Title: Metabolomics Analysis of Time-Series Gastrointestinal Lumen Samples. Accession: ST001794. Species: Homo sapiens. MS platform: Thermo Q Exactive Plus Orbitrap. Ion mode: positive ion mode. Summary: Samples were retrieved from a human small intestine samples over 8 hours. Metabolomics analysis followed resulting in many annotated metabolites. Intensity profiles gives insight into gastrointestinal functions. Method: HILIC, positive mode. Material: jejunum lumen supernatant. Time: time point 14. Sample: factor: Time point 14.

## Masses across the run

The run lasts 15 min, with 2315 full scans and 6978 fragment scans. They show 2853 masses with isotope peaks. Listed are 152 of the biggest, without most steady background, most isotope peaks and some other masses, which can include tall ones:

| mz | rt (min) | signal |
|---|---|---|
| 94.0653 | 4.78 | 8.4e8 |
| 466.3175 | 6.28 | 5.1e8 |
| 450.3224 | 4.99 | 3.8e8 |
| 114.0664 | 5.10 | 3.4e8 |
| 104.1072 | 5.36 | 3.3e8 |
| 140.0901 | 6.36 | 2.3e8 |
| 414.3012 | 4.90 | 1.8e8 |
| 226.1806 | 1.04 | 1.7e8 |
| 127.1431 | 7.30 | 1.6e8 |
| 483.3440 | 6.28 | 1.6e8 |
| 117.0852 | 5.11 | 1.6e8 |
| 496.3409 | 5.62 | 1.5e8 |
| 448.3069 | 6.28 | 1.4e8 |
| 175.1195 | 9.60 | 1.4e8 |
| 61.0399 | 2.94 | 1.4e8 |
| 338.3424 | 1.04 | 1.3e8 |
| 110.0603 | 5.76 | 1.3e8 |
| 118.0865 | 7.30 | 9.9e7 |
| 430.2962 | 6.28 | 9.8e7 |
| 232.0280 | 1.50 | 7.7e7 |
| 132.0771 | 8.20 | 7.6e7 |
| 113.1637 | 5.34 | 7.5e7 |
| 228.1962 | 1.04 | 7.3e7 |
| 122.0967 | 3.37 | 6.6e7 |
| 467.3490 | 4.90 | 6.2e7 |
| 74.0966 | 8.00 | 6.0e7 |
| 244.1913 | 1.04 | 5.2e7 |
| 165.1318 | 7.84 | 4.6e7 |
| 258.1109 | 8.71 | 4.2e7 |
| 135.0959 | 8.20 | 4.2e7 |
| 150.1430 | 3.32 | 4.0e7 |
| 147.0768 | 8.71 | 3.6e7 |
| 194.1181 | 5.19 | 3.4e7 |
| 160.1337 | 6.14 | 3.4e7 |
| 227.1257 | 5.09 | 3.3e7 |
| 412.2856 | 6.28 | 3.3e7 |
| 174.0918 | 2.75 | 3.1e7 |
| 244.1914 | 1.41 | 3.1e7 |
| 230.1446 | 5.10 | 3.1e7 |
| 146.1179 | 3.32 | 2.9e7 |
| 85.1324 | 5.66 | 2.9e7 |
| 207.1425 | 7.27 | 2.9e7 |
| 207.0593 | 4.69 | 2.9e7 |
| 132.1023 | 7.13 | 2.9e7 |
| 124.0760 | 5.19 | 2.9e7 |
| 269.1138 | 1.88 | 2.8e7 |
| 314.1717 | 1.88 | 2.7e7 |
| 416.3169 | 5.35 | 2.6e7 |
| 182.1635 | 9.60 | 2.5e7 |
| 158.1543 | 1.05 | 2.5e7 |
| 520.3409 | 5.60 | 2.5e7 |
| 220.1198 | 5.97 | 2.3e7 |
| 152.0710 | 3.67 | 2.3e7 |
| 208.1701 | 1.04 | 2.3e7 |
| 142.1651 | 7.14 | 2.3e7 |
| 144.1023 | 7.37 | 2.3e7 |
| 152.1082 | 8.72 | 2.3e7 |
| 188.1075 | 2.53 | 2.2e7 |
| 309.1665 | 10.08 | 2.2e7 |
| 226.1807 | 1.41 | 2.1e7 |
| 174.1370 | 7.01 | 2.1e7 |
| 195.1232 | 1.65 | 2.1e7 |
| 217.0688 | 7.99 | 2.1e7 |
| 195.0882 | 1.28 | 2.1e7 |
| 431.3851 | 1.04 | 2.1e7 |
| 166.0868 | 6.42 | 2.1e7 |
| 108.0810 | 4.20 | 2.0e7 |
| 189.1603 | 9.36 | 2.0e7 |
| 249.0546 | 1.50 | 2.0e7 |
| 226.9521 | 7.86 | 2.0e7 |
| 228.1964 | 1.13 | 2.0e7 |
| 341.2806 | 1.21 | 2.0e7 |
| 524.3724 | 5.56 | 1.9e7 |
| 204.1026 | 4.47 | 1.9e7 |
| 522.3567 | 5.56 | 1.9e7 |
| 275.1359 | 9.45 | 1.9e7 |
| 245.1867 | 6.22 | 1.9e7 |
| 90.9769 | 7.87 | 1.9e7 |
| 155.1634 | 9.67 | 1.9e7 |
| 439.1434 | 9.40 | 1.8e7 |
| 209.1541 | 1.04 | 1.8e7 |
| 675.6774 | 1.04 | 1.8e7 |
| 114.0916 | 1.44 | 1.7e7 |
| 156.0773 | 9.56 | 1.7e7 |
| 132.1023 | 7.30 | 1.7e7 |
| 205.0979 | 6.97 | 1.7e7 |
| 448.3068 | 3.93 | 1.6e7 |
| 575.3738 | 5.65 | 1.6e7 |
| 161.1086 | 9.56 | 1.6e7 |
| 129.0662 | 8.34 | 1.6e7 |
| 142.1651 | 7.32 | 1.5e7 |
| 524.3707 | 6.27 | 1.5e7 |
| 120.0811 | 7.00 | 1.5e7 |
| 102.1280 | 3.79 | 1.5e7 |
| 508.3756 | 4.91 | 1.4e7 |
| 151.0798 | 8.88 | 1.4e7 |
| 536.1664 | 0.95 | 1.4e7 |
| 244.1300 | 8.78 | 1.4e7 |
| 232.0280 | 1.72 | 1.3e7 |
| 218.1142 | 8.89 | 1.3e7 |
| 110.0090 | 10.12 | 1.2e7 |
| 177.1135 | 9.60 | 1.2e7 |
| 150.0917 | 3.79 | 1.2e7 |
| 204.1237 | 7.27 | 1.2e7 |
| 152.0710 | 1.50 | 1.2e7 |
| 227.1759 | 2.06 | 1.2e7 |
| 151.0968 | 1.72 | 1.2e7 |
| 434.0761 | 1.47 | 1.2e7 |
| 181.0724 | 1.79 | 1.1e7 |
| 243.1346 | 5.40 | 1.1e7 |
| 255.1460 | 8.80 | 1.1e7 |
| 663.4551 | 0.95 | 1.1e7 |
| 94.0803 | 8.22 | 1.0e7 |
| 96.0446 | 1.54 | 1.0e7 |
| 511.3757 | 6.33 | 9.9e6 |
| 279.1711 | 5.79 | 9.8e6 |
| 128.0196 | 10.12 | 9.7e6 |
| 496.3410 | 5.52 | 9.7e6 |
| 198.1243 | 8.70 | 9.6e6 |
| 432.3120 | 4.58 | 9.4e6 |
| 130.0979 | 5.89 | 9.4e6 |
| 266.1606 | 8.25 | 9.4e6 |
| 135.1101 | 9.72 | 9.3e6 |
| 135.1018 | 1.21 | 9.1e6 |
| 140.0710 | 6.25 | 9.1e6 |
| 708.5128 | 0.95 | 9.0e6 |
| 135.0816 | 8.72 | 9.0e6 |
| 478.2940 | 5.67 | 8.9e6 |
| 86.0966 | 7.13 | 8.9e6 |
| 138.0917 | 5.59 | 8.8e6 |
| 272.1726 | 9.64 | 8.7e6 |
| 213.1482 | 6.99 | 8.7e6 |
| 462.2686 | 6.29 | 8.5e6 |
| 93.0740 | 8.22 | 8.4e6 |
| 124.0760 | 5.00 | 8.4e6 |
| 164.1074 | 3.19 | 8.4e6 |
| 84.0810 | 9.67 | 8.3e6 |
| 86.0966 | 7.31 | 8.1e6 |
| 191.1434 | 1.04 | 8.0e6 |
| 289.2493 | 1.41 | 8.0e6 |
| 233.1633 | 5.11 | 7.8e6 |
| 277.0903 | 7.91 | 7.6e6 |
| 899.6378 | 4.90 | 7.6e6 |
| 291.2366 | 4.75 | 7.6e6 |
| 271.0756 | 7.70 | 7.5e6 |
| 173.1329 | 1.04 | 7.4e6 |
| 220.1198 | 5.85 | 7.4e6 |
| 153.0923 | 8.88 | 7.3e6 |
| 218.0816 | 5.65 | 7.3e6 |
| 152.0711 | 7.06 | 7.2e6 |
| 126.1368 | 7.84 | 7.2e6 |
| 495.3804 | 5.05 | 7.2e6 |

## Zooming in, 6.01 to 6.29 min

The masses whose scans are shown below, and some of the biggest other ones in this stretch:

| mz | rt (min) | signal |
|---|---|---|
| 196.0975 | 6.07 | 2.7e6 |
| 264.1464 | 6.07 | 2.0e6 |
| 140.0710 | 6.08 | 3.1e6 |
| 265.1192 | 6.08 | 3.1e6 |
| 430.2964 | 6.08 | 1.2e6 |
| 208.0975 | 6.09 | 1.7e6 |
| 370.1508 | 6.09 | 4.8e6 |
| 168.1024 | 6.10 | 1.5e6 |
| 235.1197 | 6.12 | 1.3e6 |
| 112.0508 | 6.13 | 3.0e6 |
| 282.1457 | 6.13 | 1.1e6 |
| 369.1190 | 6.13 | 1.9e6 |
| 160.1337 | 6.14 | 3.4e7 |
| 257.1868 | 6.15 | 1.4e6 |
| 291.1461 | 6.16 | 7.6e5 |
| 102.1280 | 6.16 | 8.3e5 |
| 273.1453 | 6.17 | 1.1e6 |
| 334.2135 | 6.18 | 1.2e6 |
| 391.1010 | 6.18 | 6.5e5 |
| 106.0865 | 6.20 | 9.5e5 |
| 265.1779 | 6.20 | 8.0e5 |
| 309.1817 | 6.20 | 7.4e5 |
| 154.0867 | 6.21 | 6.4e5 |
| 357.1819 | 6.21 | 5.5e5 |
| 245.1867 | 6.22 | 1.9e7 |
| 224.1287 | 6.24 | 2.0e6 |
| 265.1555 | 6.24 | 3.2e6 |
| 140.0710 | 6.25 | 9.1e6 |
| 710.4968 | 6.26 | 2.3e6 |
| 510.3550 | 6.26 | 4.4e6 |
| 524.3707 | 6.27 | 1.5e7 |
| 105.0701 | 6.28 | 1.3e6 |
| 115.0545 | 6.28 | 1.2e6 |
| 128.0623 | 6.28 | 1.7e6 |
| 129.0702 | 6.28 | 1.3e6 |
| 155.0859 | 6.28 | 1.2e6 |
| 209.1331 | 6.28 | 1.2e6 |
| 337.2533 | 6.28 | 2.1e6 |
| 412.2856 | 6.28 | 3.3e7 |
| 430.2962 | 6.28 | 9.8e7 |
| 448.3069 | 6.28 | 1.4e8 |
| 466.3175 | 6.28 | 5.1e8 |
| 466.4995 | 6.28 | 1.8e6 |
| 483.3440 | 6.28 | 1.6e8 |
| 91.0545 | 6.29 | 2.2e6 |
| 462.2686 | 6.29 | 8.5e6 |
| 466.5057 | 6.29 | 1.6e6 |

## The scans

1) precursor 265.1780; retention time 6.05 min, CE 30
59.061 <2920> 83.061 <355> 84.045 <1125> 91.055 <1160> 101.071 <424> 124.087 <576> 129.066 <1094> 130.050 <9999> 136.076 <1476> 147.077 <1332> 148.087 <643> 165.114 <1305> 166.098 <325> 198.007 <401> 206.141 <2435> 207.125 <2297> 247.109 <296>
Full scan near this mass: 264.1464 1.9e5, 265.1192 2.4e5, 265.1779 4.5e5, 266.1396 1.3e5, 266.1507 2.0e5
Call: The ion is C12H21N6O+. Another ion of the same compound would help confirm this. Estimated probability 0.94.
Peaks:
  m/z 59.061 C2H7N2+
  m/z 84.045 C4H6NO+ (loss of C8H15N5)
  m/z 91.055 C7H7+ (loss of C5H14N6O)
  m/z 101.071 C4H9N2O+ (loss of C8H12N4)
  m/z 124.087 C6H10N3+ (loss of C6H11N3O)
  m/z 136.076 C8H10NO+ (loss of C4H11N5)
  m/z 148.087 C8H10N3+ (loss of C4H11N3O)
  m/z 165.114 C8H13N4+ (loss of C4H8N2O)
  m/z 206.141 C10H16N5+ (loss of C2H5NO)
  m/z 207.125 C10H15N4O+ (loss of C2H6N2)

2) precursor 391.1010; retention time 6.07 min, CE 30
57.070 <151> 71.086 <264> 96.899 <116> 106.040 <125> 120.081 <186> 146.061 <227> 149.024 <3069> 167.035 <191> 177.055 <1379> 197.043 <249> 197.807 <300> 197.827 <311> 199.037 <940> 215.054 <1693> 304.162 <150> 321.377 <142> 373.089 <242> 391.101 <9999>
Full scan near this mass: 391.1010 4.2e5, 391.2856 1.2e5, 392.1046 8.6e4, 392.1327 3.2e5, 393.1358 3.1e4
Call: [M+Na]+ of C17H20O9. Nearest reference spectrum 3-O-Feruloylquinic acid, COc1cc(C=CC(=O)OC2CC(O)(C(=O)O)CC(O)C2O)ccc1O; the fit is partial, so an isomer is as likely.
Peaks:
  m/z 57.070 C4H9+
  m/z 71.086 C5H11+
  m/z 149.024 C8H5O3+
  m/z 177.055 C10H9O3+
  m/z 197.043 C7H10NaO5+ (loss of C10H10O4)
  m/z 199.037 C10H8NaO3+ (loss of C7H12O6)
  m/z 215.054 C7H12NaO6+ (loss of C10H8O3)
  m/z 391.101 precursor

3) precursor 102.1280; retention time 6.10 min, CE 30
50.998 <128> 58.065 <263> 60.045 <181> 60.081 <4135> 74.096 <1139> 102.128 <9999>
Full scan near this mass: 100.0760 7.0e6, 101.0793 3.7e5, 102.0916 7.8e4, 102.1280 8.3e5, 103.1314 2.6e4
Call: The ion is C6H16N+. Estimated probability 1.00.
Peaks:
  m/z 58.065 C3H8N+ (loss of C3H8)
  m/z 60.081 C3H10N+ (loss of C3H6)
  m/z 74.096 C4H12N+ (loss of C2H4)
  m/z 102.128 precursor

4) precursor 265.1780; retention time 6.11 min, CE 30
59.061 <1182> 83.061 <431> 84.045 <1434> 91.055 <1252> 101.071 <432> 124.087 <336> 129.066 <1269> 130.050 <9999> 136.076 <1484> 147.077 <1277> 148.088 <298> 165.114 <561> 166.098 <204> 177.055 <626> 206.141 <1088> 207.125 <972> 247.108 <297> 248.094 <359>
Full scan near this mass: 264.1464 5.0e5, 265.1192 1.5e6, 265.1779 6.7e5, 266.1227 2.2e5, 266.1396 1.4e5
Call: Best ion formula, uncertain: C12H21N6O+. Another ion of the same compound would help confirm this. Some main peaks are unassigned, so the spectrum may be mixed. The spectrum may be mixed.

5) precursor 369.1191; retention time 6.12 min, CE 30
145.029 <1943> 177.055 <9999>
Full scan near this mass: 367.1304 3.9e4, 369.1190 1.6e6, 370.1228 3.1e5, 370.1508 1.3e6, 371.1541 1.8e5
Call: Appears at about the same time as scan 2, and the two masses fit one molecule, C17H20O9, as [M+Na]+ there and [M+H]+ here. Likely 3-O-Feruloylquinic acid, COc1cc(C=CC(=O)OC2CC(O)(C(=O)O)CC(O)C2O)ccc1O or a close isomer (C17H20O9, [M+H]+). Estimated probability 0.81.
Peaks:
  m/z 145.029 C9H5O2+
  m/z 177.055 C10H9O3+ (loss of C7H12O6)
Candidates for C17H20O9 [M+H]+, with the chance of each:
  0.32 3-O-Feruloylquinic acid, COc1cc(C=CC(=O)OC2CC(O)(C(=O)O)CC(O)C2O)ccc1O
  0.27 Methyl chlorogenate, COC(=O)C1(O)CC(O)C(O)C(OC(=O)C=Cc2ccc(O)c(O)c2)C1
  0.17 4-Feruloylquinic acid, COc1cc(C=CC(=O)OC2C(O)CC(O)(C(=O)O)CC2O)ccc1O
  0.03 COC(=O)C1OCC(OC(=O)C=Cc2ccc(O)c(OC)c2)C(O)C1O
  0.21 not listed

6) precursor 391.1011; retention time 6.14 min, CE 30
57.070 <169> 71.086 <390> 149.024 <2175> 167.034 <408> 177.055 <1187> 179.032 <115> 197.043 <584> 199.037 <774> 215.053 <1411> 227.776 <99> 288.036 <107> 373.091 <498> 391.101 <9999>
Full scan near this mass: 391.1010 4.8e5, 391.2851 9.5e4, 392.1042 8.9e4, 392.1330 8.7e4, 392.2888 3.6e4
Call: Comes out with scan 5, and together they fit one molecule, C17H20O9, as [M+H]+ there and [M+Na]+ here. Formula C17H20O9, ion [M+Na]+. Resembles 3-O-Feruloylquinic acid (C1C(O)C(O)C(OC(=O)C=Cc2ccc(O)c(OC)c2)CC1(O)C(=O)O) but not peak for peak; possibly an isomer.
Peaks:
  m/z 57.070 C4H9+
  m/z 71.086 C5H11+
  m/z 149.024 C8H5O3+
  m/z 177.055 C10H9O3+
  m/z 179.032 C7H8NaO4+
  m/z 197.043 C7H10NaO5+ (loss of C10H10O4)
  m/z 199.037 C10H8NaO3+ (loss of C7H12O6)
  m/z 215.053 C7H12NaO6+ (loss of C10H8O3)
  m/z 373.091 C17H18NaO8+ (loss of H2O)
  m/z 391.101 precursor

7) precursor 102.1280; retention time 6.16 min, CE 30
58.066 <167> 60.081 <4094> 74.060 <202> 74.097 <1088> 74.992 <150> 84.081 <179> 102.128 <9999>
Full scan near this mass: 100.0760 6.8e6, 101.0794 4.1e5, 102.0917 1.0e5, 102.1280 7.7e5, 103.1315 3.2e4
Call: The ion is C6H16N+. Estimated probability 1.00. Class: Organonitrogen compounds.
Peaks:
  m/z 58.066 C3H8N+ (loss of C3H8)
  m/z 60.081 C3H10N+ (loss of C3H6)
  m/z 74.097 C4H12N+ (loss of C2H4)
  m/z 102.128 precursor

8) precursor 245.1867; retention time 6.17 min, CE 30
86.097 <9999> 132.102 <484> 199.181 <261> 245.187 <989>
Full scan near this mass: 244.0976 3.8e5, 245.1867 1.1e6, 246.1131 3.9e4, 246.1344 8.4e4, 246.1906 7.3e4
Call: Tentatively Leucylleucine, CC(C)CC(N)C(=O)NC(CC(C)C)C(=O)O or a related isomer (C12H24N2O3, [M+H]+). Estimated probability 0.53.
Peaks:
  m/z 86.097 C5H12N+ (loss of C7H13NO3)
  m/z 132.102 C6H14NO2+ (loss of C6H11NO)
  m/z 245.187 precursor

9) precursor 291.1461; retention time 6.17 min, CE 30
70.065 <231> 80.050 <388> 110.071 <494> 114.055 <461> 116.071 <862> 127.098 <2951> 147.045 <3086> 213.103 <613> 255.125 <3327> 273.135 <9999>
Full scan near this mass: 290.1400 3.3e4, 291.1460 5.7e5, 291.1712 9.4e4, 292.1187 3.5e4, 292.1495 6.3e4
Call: Best ion formula, uncertain: C14H19N4O3+. Estimated probability 0.74.
Peaks:
  m/z 110.071 C5H8N3+ (loss of C9H11NO3)
  m/z 114.055 C5H8NO2+ (loss of C9H11N3O)
  m/z 116.071 C5H10NO2+ (loss of C9H9N3O)
  m/z 127.098 C5H11N4+ (loss of C9H8O3)
  m/z 147.045 C9H7O2+ (loss of C5H12N4O)
  m/z 213.103 C13H13N2O+ (loss of CH6N2O2)
  m/z 255.125 C14H15N4O+ (loss of 2 H2O)
  m/z 273.135 C14H17N4O2+ (loss of H2O)

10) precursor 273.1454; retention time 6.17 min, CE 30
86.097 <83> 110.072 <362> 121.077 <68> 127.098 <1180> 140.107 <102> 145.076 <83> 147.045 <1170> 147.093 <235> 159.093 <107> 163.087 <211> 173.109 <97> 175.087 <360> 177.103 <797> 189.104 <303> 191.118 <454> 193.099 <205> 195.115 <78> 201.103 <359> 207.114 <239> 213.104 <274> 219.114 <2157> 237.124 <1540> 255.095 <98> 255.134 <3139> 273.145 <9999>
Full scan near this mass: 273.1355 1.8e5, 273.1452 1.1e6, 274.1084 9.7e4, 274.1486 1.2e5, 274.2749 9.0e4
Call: C12H21N2O5+; most likely C12H20N2O5 as [M+H]+. No structure assigned. Estimated probability 0.95.
Peaks:
  m/z 147.045 C9H7O2+
  m/z 147.093 C9H11N2+
  m/z 163.087 C9H11N2O+
  m/z 175.087 C10H11N2O+
  m/z 177.103 C10H13N2O+
  m/z 189.104 C11H13N2O+
  m/z 191.118 C11H15N2O+
  m/z 193.099 C10H13N2O2+
  m/z 201.103 C12H13N2O+
  m/z 207.114 C11H15N2O2+
  m/z 219.114 C12H15N2O2+ (loss of 3 H2O)
  m/z 237.124 C12H17N2O3+ (loss of 2 H2O)
  m/z 255.134 C12H19N2O4+ (loss of H2O)
  m/z 273.145 precursor
Candidates for C12H20N2O5 [M+H]+, with the chance of each:
  0.22 4-[5-(3,4-dihydroxybutyl)pyrazin-2-yl]butane-1,2,3-triol, OCC(O)CCc1cnc(CC(O)C(O)CO)cn1
  0.06 1-[6-(4-hydroxybutyl)pyrazin-2-yl]butane-1,2,3,4-tetrol, OCCCCc1cncc(C(O)C(O)C(O)CO)n1
  0.04 4-[6-(2,3-dihydroxybutyl)pyrazin-2-yl]butane-1,2,3-triol, CC(O)C(O)Cc1cncc(CC(O)C(O)CO)n1
  0.03 4-[5-(2,3-dihydroxybutyl)pyrazin-2-yl]butane-1,2,3-triol, CC(O)C(O)Cc1cnc(CC(O)C(O)CO)cn1
  0.65 not listed

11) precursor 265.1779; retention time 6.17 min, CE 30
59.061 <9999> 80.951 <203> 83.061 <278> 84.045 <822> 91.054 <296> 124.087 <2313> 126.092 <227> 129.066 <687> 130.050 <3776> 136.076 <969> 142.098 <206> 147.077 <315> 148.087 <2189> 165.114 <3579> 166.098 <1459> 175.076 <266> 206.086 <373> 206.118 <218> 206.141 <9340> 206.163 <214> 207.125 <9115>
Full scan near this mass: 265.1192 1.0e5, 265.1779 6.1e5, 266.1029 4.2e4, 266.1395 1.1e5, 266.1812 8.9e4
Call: The ion is C12H21N6O+. Another ion of the same compound would help confirm this. Estimated probability 0.92.
Peaks:
  m/z 59.061 C2H7N2+
  m/z 84.045 C4H6NO+ (loss of C8H15N5)
  m/z 124.087 C6H10N3+ (loss of C6H11N3O)
  m/z 136.076 C8H10NO+ (loss of C4H11N5)
  m/z 148.087 C8H10N3+ (loss of C4H11N3O)
  m/z 165.114 C8H13N4+ (loss of C4H8N2O)
  m/z 166.098 C8H12N3O+ (loss of C4H9N3)
  m/z 206.141 C10H16N5+ (loss of C2H5NO)
  m/z 207.125 C10H15N4O+ (loss of C2H6N2)

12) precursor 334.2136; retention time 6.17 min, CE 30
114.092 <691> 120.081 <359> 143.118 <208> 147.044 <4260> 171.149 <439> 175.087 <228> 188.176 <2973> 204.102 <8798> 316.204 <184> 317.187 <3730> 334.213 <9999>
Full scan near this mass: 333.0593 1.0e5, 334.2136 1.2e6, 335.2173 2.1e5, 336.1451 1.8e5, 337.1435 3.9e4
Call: C18H28N3O3+; most likely C18H27N3O3 as [M+H]+. No structure assigned. Estimated probability 0.99.
Peaks:
  m/z 114.092 C6H12NO+
  m/z 120.081 C8H10N+
  m/z 147.044 C9H7O2+ (loss of C9H21N3O)
  m/z 171.149 C9H19N2O+ (loss of C9H9NO2)
  m/z 188.176 C9H22N3O+ (loss of C9H6O2)
  m/z 204.102 C12H14NO2+ (loss of C6H14N2O)
  m/z 317.187 C18H25N2O3+ (loss of NH3)
  m/z 334.213 precursor
Candidates for C18H27N3O3 [M+H]+, with the chance of each:
  0.14 CC(=O)NCCCCNCCCNC(=O)C=Cc1ccc(O)cc1 (in silico)
  0.04 CC(=O)NCCCNCCCCNC(=O)C=Cc1ccc(O)cc1 (in silico)
  0.82 not listed

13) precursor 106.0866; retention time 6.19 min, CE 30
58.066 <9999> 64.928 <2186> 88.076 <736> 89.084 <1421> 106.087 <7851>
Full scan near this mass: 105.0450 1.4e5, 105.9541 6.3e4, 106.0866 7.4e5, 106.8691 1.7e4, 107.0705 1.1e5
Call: C4H12NO2+; most likely C4H11NO2 as [M+H]+. No structure assigned. Estimated probability 0.91.
Peaks:
  m/z 58.066 C3H8N+ (loss of CH4O2)
  m/z 88.076 C4H10NO+ (loss of H2O)
  m/z 106.087 precursor
Candidates for C4H11NO2 [M+H]+, with the chance of each:
  0.49 2-hydroxy-N,N-dimethylethanamine oxide, C[N+](C)([O-])CCO
  0.51 not listed

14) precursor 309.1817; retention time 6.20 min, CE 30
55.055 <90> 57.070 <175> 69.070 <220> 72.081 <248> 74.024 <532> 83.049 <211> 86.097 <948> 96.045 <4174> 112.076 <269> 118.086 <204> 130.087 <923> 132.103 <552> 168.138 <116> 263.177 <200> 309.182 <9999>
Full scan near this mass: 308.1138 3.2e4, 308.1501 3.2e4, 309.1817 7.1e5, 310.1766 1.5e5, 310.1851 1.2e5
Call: Best ion formula, uncertain: C16H25N2O4+. Estimated probability 0.71. Class: Carboxylic acids and derivatives.
Peaks:
  m/z 57.070 C4H9+
  m/z 69.070 C5H9+
  m/z 72.081 C4H10N+
  m/z 74.024 C2H4NO2+
  m/z 83.049 C5H7O+
  m/z 86.097 C5H12N+
  m/z 96.045 C5H6NO+
  m/z 112.076 C6H10NO+ (loss of C10H15NO3)
  m/z 118.086 C5H12NO2+ (loss of C11H13NO2)
  m/z 130.087 C6H12NO2+ (loss of C10H13NO2)
  m/z 132.103 C6H14NO2+ (loss of C10H11NO2)
  m/z 309.182 precursor

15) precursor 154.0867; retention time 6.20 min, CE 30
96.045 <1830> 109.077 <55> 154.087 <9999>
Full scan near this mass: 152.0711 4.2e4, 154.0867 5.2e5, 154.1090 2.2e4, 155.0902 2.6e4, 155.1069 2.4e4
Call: The ion is C8H12NO2+. A better scan would help confirm this. Estimated probability 0.98.
Peaks:
  m/z 96.045 C5H6NO+ (loss of C3H6O)
  m/z 154.087 precursor

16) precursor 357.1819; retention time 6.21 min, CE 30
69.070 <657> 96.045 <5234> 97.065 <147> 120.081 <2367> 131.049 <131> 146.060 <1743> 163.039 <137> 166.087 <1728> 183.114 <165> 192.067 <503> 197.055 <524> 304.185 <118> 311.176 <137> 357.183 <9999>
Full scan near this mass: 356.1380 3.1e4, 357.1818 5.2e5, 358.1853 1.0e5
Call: C20H25N2O4+; most likely C20H24N2O4 as [M+H]+. No structure assigned. Estimated probability 0.85. Class: Carboxylic acids and derivatives.
Peaks:
  m/z 69.070 C5H9+
  m/z 96.045 C5H6NO+
  m/z 120.081 C8H10N+
  m/z 146.060 C9H8NO+
  m/z 166.087 C9H12NO2+ (loss of C11H13NO2)
  m/z 192.067 C10H10NO3+ (loss of C10H15NO)
  m/z 357.183 precursor

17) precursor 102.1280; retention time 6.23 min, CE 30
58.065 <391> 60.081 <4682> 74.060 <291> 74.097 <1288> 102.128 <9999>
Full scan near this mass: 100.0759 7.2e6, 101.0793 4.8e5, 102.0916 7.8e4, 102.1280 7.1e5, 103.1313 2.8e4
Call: The ion is C6H16N+. Estimated probability 1.00. Class: Organonitrogen compounds.
Peaks:
  m/z 58.065 C3H8N+ (loss of C3H8)
  m/z 60.081 C3H10N+ (loss of C3H6)
  m/z 74.097 C4H12N+ (loss of C2H4)
  m/z 102.128 precursor

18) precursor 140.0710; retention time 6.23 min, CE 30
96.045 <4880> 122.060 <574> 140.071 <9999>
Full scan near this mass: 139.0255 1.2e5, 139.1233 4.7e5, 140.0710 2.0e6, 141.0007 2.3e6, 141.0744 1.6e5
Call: The ion is C7H10NO2+. Estimated probability 1.00.
Peaks:
  m/z 96.045 C5H6NO+ (loss of C2H4O)
  m/z 122.060 C7H8NO+ (loss of H2O)
  m/z 140.071 precursor

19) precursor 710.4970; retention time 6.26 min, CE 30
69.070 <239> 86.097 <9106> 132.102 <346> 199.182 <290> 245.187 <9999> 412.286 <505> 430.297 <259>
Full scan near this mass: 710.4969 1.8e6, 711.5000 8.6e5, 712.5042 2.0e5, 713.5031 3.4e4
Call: C38H68N3O9+ fits the precursor's mass; [M+H]+ of C38H67N3O9. Structure not assigned.
Peaks:
  m/z 86.097 C5H12N+
  m/z 245.187 C12H25N2O3+

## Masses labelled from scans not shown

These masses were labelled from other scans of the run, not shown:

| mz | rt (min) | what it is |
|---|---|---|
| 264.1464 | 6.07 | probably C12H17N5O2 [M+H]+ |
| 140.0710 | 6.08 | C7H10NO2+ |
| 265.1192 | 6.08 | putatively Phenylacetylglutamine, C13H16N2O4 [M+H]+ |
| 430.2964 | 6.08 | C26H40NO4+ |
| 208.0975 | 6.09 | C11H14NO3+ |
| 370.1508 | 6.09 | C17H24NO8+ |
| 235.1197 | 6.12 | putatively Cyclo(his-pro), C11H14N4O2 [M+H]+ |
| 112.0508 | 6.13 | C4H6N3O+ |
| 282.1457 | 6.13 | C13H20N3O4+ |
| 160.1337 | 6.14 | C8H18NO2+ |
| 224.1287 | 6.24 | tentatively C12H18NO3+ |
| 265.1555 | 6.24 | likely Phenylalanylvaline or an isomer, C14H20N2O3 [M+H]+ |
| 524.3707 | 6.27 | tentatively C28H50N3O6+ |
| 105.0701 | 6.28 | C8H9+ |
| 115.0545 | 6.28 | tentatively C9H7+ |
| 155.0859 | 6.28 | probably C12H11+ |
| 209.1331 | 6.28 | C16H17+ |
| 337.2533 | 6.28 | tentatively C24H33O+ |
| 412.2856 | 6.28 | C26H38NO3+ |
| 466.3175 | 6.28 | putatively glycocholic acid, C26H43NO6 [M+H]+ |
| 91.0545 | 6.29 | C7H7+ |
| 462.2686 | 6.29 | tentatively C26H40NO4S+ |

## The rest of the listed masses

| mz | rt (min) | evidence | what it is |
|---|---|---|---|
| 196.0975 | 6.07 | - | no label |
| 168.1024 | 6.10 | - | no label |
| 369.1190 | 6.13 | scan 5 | likely 3-O-Feruloylquinic acid or an isomer, C17H20O9 [M+H]+ |
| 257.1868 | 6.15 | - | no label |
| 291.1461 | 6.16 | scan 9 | tentatively C14H19N4O3+ |
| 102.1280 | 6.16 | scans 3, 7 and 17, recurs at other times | C6H16N+ (perhaps background, or a peak's tail) |
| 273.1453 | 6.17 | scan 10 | probably C12H20N2O5 [M+H]+ |
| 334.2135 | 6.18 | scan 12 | probably C18H27N3O3 [M+H]+ |
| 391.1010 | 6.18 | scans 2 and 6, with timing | probably [M+Na]+ of the molecule that gives 369.1190 (likely 3-O-Feruloylquinic acid or an isomer) |
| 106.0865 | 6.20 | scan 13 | probably C4H11NO2 [M+H]+ |
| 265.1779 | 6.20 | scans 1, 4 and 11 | probably C12H21N6O+ |
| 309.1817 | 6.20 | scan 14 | tentatively C16H25N2O4+ |
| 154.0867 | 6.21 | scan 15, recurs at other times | probably C8H12NO2+ (perhaps background, or a peak's tail) |
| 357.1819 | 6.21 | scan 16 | probably C20H24N2O4 [M+H]+ |
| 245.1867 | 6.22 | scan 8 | tentatively Leucylleucine or an isomer, C12H24N2O3 [M+H]+ |
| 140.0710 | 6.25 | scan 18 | C7H10NO2+ |
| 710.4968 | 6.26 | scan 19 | probably C38H67N3O9 [M+H]+ |
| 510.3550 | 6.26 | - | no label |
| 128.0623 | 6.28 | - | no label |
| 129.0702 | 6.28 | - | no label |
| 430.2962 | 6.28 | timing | probably [M+H-2H2O]+ of the molecule that gives 466.3175 (putatively glycocholic acid) |
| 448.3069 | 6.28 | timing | probably [M+H-H2O]+ of the molecule that gives 466.3175 (putatively glycocholic acid) |
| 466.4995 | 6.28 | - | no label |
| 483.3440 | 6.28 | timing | probably [M+NH4]+ of the molecule that gives 466.3175 (putatively glycocholic acid) |
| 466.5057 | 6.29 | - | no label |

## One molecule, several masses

- At 6.13 min, 2 masses probably come from one molecule, likely 3-O-Feruloylquinic acid or an isomer (C17H20O9): 369.1190 [M+H]+ and 391.1010 [M+Na]+.
- At 6.28 min, 4 masses probably come from one molecule, putatively glycocholic acid (C26H43NO6): 466.3175 [M+H]+, 483.3440 [M+NH4]+, 448.3069 [M+H-H2O]+ and 430.2962 [M+H-2H2O]+.